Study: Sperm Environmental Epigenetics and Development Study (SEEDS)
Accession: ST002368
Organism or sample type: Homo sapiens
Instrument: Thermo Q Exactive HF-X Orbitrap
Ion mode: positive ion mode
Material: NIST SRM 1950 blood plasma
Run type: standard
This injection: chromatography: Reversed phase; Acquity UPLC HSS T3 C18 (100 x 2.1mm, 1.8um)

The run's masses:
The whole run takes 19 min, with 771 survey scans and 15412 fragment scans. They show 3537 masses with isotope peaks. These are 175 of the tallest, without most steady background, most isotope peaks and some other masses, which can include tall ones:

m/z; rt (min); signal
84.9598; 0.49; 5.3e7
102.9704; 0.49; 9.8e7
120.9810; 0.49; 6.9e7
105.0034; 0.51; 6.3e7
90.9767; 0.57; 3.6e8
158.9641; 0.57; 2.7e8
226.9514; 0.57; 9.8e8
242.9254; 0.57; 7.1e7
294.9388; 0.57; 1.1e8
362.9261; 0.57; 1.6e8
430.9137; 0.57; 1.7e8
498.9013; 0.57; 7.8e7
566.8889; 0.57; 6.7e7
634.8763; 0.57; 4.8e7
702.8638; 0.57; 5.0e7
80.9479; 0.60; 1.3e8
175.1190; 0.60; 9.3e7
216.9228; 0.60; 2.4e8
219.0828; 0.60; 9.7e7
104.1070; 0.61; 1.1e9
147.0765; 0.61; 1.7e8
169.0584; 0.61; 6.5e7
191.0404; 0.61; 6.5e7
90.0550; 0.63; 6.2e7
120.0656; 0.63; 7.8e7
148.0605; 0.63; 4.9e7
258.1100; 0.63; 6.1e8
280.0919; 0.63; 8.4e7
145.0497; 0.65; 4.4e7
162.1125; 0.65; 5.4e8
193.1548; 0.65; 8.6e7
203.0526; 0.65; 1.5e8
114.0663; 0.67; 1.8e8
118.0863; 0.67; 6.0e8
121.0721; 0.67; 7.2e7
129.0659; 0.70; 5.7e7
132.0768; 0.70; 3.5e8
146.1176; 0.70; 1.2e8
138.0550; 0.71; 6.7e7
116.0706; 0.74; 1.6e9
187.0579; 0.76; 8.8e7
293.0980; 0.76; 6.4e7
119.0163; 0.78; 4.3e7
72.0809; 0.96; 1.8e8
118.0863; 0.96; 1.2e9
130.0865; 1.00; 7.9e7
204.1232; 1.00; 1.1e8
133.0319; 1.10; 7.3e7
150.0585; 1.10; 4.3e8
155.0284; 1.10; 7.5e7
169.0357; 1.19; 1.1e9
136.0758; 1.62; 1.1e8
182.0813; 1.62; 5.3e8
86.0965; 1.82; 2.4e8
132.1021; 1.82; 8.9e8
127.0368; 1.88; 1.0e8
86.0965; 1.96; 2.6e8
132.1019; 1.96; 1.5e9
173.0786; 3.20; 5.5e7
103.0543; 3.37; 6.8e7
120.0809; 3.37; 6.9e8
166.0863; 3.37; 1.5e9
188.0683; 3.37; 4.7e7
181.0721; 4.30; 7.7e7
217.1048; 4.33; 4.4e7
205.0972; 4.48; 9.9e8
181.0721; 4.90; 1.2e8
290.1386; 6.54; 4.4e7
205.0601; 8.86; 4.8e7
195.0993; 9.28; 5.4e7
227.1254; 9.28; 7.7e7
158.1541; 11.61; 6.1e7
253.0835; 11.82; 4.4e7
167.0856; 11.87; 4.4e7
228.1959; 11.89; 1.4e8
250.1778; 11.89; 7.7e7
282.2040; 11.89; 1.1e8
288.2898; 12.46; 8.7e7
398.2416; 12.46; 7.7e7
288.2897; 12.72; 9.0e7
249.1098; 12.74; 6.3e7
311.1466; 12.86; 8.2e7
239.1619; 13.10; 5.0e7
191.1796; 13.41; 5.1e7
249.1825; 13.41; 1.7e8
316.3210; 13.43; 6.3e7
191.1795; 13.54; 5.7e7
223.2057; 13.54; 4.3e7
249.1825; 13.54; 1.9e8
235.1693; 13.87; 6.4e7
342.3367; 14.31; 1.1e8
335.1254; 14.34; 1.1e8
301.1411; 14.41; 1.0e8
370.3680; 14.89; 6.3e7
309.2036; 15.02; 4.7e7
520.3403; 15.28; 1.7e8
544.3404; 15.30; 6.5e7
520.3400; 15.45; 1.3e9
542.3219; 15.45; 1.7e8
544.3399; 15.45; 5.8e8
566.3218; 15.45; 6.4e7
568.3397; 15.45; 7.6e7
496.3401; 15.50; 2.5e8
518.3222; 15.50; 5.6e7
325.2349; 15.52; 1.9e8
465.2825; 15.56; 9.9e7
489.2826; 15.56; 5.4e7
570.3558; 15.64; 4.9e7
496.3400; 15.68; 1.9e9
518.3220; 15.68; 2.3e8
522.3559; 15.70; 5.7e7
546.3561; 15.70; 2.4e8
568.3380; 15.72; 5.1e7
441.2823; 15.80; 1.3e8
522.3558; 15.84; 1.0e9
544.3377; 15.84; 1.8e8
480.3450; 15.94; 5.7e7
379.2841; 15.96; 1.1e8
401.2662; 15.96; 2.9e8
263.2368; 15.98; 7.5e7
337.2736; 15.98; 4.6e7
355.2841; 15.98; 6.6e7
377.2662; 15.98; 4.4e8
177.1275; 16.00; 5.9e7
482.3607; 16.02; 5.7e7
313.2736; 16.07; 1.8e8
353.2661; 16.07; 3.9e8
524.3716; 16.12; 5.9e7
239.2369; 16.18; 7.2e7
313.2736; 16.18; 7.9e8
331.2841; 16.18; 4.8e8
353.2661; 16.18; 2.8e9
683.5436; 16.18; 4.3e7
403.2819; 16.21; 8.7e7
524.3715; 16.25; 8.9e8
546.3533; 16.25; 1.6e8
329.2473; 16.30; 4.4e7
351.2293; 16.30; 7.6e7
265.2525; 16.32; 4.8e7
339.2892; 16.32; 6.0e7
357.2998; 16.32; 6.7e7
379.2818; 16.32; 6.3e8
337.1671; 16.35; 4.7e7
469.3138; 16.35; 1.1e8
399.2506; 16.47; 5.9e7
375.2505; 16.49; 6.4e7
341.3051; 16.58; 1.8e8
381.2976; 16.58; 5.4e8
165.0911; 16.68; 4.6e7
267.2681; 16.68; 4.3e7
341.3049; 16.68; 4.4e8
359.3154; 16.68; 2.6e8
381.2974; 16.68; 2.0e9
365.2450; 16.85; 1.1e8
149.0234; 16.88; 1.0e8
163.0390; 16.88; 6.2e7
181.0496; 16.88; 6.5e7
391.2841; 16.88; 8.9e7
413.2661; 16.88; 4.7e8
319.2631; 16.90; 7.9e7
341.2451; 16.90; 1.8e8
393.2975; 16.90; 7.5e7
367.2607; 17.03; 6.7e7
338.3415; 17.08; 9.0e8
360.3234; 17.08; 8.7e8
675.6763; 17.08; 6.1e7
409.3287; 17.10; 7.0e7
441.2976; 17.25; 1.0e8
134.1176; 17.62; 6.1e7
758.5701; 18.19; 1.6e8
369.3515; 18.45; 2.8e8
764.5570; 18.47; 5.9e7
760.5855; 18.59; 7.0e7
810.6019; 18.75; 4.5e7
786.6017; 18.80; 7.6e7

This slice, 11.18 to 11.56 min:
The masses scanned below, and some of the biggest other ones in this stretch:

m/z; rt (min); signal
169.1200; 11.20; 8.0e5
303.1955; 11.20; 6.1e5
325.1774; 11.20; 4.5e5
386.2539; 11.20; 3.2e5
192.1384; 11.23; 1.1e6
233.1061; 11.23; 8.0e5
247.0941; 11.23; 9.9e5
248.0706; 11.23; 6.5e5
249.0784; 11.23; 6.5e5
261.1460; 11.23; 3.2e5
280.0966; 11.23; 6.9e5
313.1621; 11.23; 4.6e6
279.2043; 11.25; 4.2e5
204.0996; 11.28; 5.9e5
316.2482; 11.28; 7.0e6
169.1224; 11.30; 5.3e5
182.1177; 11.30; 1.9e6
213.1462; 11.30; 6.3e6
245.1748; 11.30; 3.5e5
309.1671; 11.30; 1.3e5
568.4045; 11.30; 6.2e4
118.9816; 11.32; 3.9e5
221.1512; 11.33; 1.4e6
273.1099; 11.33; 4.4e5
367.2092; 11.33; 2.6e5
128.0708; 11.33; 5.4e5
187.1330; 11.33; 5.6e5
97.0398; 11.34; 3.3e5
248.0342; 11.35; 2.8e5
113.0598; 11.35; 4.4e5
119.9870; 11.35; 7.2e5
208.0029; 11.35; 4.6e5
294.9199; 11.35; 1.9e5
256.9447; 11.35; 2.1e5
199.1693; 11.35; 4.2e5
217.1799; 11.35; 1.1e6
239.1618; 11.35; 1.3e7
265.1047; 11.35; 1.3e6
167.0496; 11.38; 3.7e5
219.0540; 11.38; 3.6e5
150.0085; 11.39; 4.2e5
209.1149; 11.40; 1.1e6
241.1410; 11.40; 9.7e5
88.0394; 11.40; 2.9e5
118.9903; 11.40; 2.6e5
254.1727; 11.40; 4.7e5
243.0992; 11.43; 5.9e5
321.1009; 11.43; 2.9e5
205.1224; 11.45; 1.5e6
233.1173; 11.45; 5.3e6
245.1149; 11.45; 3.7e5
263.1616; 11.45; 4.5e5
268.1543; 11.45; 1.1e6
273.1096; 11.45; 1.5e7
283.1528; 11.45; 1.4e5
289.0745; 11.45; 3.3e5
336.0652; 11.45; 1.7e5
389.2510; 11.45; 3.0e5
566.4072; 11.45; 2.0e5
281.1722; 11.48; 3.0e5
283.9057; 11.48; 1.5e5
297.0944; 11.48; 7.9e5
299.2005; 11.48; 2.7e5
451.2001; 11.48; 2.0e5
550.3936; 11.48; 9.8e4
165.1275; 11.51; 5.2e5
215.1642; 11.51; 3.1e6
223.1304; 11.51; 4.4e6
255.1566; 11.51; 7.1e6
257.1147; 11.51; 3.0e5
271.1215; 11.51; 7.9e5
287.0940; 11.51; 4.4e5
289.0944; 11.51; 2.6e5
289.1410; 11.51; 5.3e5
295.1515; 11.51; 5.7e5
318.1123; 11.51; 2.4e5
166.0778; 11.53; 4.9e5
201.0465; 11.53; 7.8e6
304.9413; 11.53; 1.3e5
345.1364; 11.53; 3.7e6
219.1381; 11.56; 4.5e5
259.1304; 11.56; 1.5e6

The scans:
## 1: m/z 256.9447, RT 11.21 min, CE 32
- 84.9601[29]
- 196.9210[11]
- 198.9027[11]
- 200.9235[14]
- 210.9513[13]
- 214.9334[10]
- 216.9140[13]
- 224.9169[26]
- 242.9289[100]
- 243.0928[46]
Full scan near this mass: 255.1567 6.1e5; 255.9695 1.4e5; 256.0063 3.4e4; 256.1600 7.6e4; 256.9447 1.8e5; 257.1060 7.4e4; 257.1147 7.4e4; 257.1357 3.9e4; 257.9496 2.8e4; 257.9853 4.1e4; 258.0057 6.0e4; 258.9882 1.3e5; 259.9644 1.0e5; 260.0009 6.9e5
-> Reads as inorganic or metal-containing ion. Confidence 0.80. The spectrum may be mixed.

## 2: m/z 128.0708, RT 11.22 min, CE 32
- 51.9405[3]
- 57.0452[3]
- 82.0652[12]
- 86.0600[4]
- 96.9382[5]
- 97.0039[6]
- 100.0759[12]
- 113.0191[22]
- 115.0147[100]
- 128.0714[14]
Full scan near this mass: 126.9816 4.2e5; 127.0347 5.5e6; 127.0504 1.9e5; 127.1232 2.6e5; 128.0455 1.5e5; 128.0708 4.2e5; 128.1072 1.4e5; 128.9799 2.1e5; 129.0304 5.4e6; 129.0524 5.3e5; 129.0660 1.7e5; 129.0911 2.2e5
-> The ion is C6H10NO2+. A better scan would help confirm this. Some main peaks are unassigned, so the spectrum may be mixed. The spectrum may be mixed.

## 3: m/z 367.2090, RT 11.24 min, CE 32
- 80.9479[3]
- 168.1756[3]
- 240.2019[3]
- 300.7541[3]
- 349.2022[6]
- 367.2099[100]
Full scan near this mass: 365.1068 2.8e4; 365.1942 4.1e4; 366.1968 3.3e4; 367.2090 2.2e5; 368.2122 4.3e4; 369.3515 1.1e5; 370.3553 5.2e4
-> Best ion formula, uncertain: C18H32NaO6+. A better scan would help confirm this.

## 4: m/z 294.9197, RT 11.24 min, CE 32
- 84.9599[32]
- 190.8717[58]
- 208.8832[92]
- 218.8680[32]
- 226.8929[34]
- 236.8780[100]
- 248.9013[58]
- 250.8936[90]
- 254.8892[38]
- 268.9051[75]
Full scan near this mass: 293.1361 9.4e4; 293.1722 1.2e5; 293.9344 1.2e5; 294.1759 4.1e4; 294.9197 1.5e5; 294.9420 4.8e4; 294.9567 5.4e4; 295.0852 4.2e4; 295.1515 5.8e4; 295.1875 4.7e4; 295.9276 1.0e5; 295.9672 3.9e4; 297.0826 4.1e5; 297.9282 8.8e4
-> Reads as inorganic or metal-containing ion. Confidence 0.80. The spectrum may be mixed.

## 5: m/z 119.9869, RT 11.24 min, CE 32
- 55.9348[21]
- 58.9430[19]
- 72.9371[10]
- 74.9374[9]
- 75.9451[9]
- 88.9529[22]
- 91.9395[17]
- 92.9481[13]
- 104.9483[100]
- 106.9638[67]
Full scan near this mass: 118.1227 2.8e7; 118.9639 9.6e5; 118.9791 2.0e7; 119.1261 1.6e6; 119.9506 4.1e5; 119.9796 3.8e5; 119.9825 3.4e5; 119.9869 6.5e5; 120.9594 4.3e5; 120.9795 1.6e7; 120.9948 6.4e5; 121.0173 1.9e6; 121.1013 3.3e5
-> Reads as inorganic or metal-containing ion. Confidence 0.80. The spectrum may be mixed.

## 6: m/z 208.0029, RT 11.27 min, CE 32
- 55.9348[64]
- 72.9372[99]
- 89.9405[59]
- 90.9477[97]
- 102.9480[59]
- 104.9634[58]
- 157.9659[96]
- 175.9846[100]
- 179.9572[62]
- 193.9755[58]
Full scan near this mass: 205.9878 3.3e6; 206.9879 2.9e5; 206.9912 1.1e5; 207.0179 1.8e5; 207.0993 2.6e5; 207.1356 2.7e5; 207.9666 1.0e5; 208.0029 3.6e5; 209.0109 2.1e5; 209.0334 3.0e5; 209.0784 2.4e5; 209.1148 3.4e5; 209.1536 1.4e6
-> Reads as inorganic or metal-containing ion. Confidence 0.80.

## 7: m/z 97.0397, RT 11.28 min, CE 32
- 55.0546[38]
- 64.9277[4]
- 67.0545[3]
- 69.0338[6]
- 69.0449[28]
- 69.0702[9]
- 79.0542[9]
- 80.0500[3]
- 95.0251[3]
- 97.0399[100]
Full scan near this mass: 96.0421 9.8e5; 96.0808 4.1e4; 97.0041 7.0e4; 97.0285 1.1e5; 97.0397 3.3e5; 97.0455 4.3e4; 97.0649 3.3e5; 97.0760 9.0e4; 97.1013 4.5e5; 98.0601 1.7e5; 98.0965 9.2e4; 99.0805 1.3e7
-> C4H5N2O+; most likely C4H4N2O as [M+H]+. No structure assigned. The spectrum may be mixed.

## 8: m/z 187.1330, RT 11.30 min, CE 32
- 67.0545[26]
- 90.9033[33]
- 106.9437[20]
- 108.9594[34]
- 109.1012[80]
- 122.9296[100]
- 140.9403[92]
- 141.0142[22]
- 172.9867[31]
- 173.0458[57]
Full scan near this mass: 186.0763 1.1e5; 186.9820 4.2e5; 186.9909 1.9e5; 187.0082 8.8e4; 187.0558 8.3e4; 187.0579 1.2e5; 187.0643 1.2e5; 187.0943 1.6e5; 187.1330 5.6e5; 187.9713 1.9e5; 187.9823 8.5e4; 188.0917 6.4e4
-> Best ion formula, uncertain: C10H19O3+. Another ion of the same compound would help confirm this. Some main peaks are unassigned, so the spectrum may be mixed. The spectrum may be mixed.

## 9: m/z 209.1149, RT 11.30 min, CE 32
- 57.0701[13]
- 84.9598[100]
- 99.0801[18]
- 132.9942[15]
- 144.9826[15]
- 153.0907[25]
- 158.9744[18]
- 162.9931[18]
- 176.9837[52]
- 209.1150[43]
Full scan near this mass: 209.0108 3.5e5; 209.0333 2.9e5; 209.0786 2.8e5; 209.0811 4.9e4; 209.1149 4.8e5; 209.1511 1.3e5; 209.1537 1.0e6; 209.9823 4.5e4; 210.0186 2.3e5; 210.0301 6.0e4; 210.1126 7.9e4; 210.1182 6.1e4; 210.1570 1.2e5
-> The ion is C10H18NaO3+. Another ion of the same compound would help confirm this. The spectrum may be mixed.

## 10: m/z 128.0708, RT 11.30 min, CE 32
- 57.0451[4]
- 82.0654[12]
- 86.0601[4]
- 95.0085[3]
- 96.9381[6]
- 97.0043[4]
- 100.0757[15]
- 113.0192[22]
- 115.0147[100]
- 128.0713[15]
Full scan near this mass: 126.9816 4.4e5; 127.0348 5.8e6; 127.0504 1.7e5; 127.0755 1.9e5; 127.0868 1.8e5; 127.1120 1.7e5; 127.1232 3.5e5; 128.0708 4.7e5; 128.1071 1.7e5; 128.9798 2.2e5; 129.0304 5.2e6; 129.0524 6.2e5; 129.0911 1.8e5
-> The ion is C6H10NO2+. A better scan would help confirm this. Some main peaks are unassigned, so the spectrum may be mixed. The spectrum may be mixed.

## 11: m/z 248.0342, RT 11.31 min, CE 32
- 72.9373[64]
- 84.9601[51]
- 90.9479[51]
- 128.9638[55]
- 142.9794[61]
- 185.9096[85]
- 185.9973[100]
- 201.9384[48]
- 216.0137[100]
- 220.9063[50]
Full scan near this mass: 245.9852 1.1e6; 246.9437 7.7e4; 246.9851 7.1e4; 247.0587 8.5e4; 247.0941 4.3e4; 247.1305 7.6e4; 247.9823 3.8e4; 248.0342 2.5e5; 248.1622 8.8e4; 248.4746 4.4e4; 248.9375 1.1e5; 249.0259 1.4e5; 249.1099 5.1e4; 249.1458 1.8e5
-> Reads as inorganic or metal-containing ion. Confidence 0.80.

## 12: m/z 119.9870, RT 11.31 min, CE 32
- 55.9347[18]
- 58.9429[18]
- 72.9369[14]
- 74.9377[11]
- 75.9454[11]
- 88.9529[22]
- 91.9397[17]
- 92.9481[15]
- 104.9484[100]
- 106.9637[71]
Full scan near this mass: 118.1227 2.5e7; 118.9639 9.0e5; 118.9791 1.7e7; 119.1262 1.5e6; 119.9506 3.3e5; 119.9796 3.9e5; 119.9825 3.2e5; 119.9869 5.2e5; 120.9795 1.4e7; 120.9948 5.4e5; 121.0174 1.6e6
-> Reads as inorganic or metal-containing ion. Confidence 0.80. The spectrum may be mixed.

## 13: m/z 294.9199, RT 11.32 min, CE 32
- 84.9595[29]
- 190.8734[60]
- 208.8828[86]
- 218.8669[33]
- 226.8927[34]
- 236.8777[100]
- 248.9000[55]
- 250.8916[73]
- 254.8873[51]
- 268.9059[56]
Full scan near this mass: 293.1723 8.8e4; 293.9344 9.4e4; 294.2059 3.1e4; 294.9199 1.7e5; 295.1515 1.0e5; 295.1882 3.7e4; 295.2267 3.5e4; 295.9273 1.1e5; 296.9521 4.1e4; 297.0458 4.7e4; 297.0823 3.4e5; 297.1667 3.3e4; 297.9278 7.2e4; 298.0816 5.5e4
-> Reads as inorganic or metal-containing ion. Confidence 0.80. The spectrum may be mixed.

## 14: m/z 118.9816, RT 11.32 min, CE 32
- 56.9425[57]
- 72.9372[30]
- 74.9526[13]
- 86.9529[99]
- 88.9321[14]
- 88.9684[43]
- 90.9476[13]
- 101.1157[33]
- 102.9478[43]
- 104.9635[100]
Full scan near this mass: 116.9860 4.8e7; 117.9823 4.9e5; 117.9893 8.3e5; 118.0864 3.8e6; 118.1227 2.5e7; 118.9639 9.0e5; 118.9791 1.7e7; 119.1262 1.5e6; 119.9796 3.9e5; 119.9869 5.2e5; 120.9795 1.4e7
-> Reads as inorganic or metal-containing ion. Confidence 0.80.

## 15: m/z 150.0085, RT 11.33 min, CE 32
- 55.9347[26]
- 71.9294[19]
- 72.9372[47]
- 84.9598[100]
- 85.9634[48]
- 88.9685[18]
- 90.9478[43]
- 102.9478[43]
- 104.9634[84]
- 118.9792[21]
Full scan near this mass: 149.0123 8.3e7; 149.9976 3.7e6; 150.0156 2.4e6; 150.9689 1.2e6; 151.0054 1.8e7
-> Reads as inorganic or metal-containing ion. Confidence 0.80. The spectrum may be mixed.

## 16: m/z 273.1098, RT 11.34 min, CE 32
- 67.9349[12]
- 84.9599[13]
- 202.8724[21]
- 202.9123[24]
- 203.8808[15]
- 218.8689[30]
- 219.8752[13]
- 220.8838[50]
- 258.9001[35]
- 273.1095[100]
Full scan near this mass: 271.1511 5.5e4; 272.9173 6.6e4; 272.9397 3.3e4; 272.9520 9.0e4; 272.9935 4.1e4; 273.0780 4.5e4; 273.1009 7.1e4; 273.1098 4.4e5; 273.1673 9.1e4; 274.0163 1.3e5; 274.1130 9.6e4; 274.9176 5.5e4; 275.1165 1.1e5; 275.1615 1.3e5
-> Best ion formula, uncertain: C14H18NaO4+. Another ion of the same compound would help confirm this. Some main peaks are unassigned, so the spectrum may be mixed.

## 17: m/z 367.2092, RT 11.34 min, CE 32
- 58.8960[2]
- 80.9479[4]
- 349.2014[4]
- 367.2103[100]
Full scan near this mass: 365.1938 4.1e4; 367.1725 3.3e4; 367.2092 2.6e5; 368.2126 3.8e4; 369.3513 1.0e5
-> Best ion formula, uncertain: C18H32NaO6+. A better scan would help confirm this.

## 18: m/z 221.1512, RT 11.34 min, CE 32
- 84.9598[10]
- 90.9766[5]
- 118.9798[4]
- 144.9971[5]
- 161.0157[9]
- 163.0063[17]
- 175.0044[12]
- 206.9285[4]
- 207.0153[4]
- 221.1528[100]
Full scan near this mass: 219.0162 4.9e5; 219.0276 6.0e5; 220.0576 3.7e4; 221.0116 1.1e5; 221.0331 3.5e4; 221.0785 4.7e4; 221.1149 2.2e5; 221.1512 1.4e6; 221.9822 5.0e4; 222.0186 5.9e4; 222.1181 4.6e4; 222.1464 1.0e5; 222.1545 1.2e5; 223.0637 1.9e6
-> Unassigned.

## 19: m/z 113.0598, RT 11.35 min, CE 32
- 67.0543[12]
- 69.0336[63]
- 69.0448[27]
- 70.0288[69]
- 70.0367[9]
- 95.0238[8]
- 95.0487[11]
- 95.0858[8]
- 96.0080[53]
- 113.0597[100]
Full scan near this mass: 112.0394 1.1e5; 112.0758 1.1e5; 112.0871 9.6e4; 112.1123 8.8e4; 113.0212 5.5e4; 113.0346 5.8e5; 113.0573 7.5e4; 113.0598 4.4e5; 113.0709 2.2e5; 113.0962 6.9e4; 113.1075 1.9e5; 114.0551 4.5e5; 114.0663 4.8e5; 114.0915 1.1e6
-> C6H9O2+; most likely C6H8O2 as [M+H]+. No structure assigned. The spectrum may be mixed.

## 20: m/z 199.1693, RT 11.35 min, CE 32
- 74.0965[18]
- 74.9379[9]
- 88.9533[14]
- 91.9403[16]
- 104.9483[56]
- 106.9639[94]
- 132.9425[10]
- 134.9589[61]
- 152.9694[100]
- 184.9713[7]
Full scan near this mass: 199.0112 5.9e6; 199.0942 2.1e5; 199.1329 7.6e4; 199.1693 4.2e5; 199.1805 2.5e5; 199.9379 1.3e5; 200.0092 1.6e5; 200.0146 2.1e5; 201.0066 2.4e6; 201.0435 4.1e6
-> Best ion formula, uncertain: C12H23O2+. Another ion of the same compound would help confirm this. Some main peaks are unassigned, so the spectrum may be mixed. The spectrum may be mixed.

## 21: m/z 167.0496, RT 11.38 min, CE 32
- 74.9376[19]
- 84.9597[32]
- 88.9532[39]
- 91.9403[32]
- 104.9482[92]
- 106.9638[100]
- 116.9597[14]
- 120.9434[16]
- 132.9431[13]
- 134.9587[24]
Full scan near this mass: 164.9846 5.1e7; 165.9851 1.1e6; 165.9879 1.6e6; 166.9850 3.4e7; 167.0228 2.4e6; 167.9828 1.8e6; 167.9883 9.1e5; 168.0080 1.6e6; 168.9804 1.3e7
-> Reads as inorganic or metal-containing ion. Confidence 0.80. The spectrum may be mixed.

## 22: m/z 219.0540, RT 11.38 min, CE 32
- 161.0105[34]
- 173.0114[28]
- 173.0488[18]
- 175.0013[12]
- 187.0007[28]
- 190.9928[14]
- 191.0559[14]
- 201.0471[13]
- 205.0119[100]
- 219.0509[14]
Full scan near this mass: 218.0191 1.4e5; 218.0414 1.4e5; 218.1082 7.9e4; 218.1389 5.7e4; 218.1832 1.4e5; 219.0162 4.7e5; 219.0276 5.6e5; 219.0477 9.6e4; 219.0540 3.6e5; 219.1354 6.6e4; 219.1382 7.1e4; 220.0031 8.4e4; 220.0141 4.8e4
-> Unknown. The spectrum may be mixed.

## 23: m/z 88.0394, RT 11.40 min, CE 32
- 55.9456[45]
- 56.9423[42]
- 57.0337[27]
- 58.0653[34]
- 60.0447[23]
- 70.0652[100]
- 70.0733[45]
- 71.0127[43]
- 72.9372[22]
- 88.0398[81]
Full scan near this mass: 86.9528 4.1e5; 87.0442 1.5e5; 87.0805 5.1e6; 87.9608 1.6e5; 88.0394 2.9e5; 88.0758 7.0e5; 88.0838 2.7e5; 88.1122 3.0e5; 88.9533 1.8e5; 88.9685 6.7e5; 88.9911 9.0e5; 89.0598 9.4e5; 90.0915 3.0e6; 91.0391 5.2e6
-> C3H6NO2+; most likely C3H5NO2 as [M+H]+. No structure assigned. The spectrum may be mixed.

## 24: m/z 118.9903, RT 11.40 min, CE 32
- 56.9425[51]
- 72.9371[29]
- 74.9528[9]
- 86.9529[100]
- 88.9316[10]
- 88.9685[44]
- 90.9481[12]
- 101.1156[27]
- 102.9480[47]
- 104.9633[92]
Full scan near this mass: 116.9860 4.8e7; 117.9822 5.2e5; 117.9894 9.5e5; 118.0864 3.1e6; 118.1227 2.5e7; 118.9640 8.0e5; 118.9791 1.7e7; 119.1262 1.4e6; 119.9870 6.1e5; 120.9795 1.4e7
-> Reads as inorganic or metal-containing ion. Confidence 0.80. The spectrum may be mixed.

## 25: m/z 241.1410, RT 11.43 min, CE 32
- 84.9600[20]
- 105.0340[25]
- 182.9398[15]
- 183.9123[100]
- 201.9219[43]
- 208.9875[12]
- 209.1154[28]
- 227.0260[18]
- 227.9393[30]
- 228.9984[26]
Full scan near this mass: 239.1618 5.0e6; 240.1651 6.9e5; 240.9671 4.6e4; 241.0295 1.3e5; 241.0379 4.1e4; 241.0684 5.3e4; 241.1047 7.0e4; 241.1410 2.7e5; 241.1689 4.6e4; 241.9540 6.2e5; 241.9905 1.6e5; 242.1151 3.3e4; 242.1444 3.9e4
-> Not annotated. The spectrum may be mixed.

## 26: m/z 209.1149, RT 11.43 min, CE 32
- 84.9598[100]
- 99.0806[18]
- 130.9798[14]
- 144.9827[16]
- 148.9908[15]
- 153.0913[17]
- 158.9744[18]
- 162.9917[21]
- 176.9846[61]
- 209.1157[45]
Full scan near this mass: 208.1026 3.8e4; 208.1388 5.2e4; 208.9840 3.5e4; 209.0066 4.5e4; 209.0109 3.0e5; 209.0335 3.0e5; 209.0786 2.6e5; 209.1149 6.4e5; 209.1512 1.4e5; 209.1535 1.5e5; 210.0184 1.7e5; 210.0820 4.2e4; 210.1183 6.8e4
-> The ion is C10H18NaO3+. Another ion of the same compound would help confirm this. Some main peaks are unassigned, so the spectrum may be mixed. The spectrum may be mixed.

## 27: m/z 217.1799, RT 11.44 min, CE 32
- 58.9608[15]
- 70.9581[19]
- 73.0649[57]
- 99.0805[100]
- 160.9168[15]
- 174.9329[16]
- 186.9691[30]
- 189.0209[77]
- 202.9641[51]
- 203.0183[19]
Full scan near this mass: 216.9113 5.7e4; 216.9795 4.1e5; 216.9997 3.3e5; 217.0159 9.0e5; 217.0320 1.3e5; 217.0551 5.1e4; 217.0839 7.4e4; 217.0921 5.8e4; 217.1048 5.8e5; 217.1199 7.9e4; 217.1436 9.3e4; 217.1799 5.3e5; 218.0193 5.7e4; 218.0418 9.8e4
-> C12H25O3+; most likely C12H24O3 as [M+H]+. No structure assigned. The spectrum may be mixed.

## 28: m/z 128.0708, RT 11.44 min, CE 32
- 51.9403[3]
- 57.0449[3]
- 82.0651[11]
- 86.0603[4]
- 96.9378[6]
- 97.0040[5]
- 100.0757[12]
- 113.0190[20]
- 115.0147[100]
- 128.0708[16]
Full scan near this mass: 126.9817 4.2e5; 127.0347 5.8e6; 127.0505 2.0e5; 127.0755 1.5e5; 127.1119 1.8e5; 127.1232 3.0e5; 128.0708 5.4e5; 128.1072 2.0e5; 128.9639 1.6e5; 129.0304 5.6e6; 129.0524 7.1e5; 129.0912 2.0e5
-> The ion is C6H10NO2+. A better scan would help confirm this. Some main peaks are unassigned, so the spectrum may be mixed. The spectrum may be mixed.

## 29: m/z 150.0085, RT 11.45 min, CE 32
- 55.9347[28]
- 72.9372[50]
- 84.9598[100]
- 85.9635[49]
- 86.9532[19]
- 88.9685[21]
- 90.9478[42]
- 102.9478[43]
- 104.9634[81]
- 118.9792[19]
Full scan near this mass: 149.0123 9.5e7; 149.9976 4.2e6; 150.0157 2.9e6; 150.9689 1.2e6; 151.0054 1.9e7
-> Reads as inorganic or metal-containing ion. Confidence 0.80. The spectrum may be mixed.

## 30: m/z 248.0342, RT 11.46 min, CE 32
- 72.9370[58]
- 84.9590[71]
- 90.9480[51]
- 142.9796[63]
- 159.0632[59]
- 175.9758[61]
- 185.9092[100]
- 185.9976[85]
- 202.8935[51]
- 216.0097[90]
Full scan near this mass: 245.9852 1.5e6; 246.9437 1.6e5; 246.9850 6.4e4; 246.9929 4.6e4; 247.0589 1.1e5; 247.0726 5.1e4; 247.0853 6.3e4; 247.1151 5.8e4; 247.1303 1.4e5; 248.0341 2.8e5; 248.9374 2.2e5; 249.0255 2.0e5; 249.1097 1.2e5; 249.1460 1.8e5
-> Reads as inorganic or metal-containing ion. Confidence 0.80.

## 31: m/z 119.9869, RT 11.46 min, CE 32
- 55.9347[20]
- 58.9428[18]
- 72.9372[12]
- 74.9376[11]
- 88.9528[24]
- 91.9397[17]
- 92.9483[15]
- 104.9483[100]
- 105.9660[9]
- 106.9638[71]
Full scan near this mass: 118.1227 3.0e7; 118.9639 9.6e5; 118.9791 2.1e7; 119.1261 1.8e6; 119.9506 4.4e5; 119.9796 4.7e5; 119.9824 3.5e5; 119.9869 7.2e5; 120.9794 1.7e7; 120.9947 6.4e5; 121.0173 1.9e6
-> Reads as inorganic or metal-containing ion. Confidence 0.80. The spectrum may be mixed.

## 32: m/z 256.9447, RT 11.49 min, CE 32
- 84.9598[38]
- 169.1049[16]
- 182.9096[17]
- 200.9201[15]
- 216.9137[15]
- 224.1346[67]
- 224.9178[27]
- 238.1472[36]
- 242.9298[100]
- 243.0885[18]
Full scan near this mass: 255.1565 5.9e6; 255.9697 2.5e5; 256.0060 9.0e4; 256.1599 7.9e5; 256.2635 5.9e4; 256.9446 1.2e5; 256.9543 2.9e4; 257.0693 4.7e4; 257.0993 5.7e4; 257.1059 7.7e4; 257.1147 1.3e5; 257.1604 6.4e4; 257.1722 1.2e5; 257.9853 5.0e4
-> Reads as inorganic or metal-containing ion. Confidence 0.80. The spectrum may be mixed.

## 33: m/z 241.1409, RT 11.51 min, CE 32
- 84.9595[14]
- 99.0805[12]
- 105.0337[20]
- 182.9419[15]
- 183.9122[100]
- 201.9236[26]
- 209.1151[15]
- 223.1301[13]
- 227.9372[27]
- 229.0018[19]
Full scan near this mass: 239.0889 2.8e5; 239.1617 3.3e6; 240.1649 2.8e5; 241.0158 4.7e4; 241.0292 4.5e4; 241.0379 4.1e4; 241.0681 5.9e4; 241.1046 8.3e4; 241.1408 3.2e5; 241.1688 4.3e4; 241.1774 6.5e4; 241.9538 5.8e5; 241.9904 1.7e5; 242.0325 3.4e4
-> By mass alone: 99.0805 C6H11O+. The spectrum may be mixed.

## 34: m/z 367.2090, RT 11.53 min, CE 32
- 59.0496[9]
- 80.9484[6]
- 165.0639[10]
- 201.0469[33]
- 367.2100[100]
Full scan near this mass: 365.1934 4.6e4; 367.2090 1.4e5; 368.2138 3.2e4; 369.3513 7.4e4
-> Best ion formula, uncertain: C18H32NaO6+. A better scan would help confirm this.

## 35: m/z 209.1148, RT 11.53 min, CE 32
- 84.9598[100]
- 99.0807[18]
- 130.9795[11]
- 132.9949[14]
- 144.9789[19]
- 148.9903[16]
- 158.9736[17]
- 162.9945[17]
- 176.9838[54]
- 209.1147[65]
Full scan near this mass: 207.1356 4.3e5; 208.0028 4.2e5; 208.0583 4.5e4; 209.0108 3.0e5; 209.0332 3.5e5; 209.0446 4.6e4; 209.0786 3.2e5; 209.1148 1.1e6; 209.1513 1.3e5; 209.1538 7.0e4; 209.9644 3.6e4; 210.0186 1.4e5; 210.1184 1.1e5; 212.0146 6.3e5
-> The ion is C10H18NaO3+. Another ion of the same compound would help confirm this. Some main peaks are unassigned, so the spectrum may be mixed. The spectrum may be mixed.

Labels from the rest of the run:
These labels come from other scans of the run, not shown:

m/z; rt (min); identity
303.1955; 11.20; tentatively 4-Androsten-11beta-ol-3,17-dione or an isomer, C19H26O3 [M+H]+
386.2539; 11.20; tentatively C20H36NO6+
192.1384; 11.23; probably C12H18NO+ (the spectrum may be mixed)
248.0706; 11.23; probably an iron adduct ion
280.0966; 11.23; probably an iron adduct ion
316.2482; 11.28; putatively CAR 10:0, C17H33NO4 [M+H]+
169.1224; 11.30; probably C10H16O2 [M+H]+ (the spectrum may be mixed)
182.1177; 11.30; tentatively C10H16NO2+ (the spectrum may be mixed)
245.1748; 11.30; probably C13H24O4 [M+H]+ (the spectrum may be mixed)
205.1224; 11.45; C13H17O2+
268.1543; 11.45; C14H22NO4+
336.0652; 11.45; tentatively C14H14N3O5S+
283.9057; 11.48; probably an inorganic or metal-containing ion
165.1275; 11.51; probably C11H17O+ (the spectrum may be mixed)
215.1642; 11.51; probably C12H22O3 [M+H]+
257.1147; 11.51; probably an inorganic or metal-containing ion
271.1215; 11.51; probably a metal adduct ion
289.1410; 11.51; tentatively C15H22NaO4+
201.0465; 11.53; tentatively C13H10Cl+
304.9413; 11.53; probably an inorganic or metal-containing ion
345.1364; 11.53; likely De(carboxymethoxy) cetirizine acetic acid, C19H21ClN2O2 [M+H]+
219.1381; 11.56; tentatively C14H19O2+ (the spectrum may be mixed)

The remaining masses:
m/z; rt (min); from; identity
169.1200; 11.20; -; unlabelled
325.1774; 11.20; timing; probably [M+Na]+ of the molecule that gives 303.1955 (tentatively 4-Androsten-11beta-ol-3,17-dione or an isomer)
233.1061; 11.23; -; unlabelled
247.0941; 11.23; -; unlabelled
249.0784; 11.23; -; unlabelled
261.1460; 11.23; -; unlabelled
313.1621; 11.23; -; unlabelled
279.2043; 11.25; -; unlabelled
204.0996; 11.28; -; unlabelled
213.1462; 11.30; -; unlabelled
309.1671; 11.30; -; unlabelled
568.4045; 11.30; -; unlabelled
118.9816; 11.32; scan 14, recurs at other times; probably an inorganic or metal-containing ion (perhaps background, or a peak's tail)
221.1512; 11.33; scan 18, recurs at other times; unlabelled (perhaps background, or a peak's tail)
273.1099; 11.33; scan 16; tentatively C14H18NaO4+ (the spectrum may be mixed)
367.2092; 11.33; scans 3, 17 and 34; tentatively C18H32NaO6+
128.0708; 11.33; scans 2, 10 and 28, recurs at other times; probably C6H10NO2+ (the spectrum may be mixed) (perhaps background, or a peak's tail)
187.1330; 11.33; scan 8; tentatively C10H19O3+ (the spectrum may be mixed)
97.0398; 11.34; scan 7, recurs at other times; probably C4H4N2O [M+H]+ (the spectrum may be mixed) (perhaps background, or a peak's tail)
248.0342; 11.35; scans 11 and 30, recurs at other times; probably an inorganic or metal-containing ion (perhaps background, or a peak's tail)
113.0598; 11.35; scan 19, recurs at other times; probably C6H8O2 [M+H]+ (the spectrum may be mixed) (perhaps background, or a peak's tail)
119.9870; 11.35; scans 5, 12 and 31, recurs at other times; probably an inorganic or metal-containing ion (perhaps background, or a peak's tail)
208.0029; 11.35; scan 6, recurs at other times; probably an inorganic or metal-containing ion (perhaps background, or a peak's tail)
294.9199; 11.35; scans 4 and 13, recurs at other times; probably an inorganic or metal-containing ion (perhaps background, or a peak's tail)
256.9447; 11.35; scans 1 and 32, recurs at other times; probably an inorganic or metal-containing ion (perhaps background, or a peak's tail)
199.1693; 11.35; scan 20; tentatively C12H23O2+ (the spectrum may be mixed)
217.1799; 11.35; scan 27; probably C12H24O3 [M+H]+ (the spectrum may be mixed)
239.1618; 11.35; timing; probably [M+Na]+ of the molecule that gives 217.1799 (C12H24O3)
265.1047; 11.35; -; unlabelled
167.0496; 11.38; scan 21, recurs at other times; probably an inorganic or metal-containing ion (perhaps background, or a peak's tail)
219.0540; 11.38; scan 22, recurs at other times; unlabelled (perhaps background, or a peak's tail)
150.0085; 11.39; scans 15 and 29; probably an inorganic or metal-containing ion
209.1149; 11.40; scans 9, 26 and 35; probably C10H18NaO3+ (the spectrum may be mixed)
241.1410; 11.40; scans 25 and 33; unlabelled
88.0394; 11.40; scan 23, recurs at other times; probably C3H5NO2 [M+H]+ (the spectrum may be mixed) (perhaps background, or a peak's tail)
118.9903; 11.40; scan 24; probably an inorganic or metal-containing ion
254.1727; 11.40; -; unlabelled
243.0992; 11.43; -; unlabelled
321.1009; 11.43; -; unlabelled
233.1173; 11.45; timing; probably [M+H-H2O]+ of the molecule that gives 268.1543 (C14H18O4)
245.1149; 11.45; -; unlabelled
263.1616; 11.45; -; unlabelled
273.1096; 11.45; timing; probably [M+Na]+ of the molecule that gives 268.1543 (C14H18O4)
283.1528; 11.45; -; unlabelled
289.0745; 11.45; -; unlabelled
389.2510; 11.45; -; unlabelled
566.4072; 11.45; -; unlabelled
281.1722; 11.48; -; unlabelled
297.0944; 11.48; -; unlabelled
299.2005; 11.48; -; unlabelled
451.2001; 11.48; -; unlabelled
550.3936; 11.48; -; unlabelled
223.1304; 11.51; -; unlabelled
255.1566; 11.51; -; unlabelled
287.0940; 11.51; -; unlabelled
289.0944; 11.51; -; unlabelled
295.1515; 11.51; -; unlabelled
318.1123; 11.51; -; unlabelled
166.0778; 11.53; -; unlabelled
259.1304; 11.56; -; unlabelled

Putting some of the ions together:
- At 11.20 min, 2 masses probably come from one molecule, tentatively 4-Androsten-11beta-ol-3,17-dione or an isomer (C19H26O3): 303.1955 [M+H]+ and 325.1774 [M+Na]+.
- At 11.35 min, 2 masses probably come from one molecule, C12H24O3: 217.1799 [M+H]+ and 239.1618 [M+Na]+.
- At 11.45 min, 3 masses probably come from one molecule, C14H18O4: 268.1543 [M+NH4]+, 273.1096 [M+Na]+ and 233.1173 [M+H-H2O]+.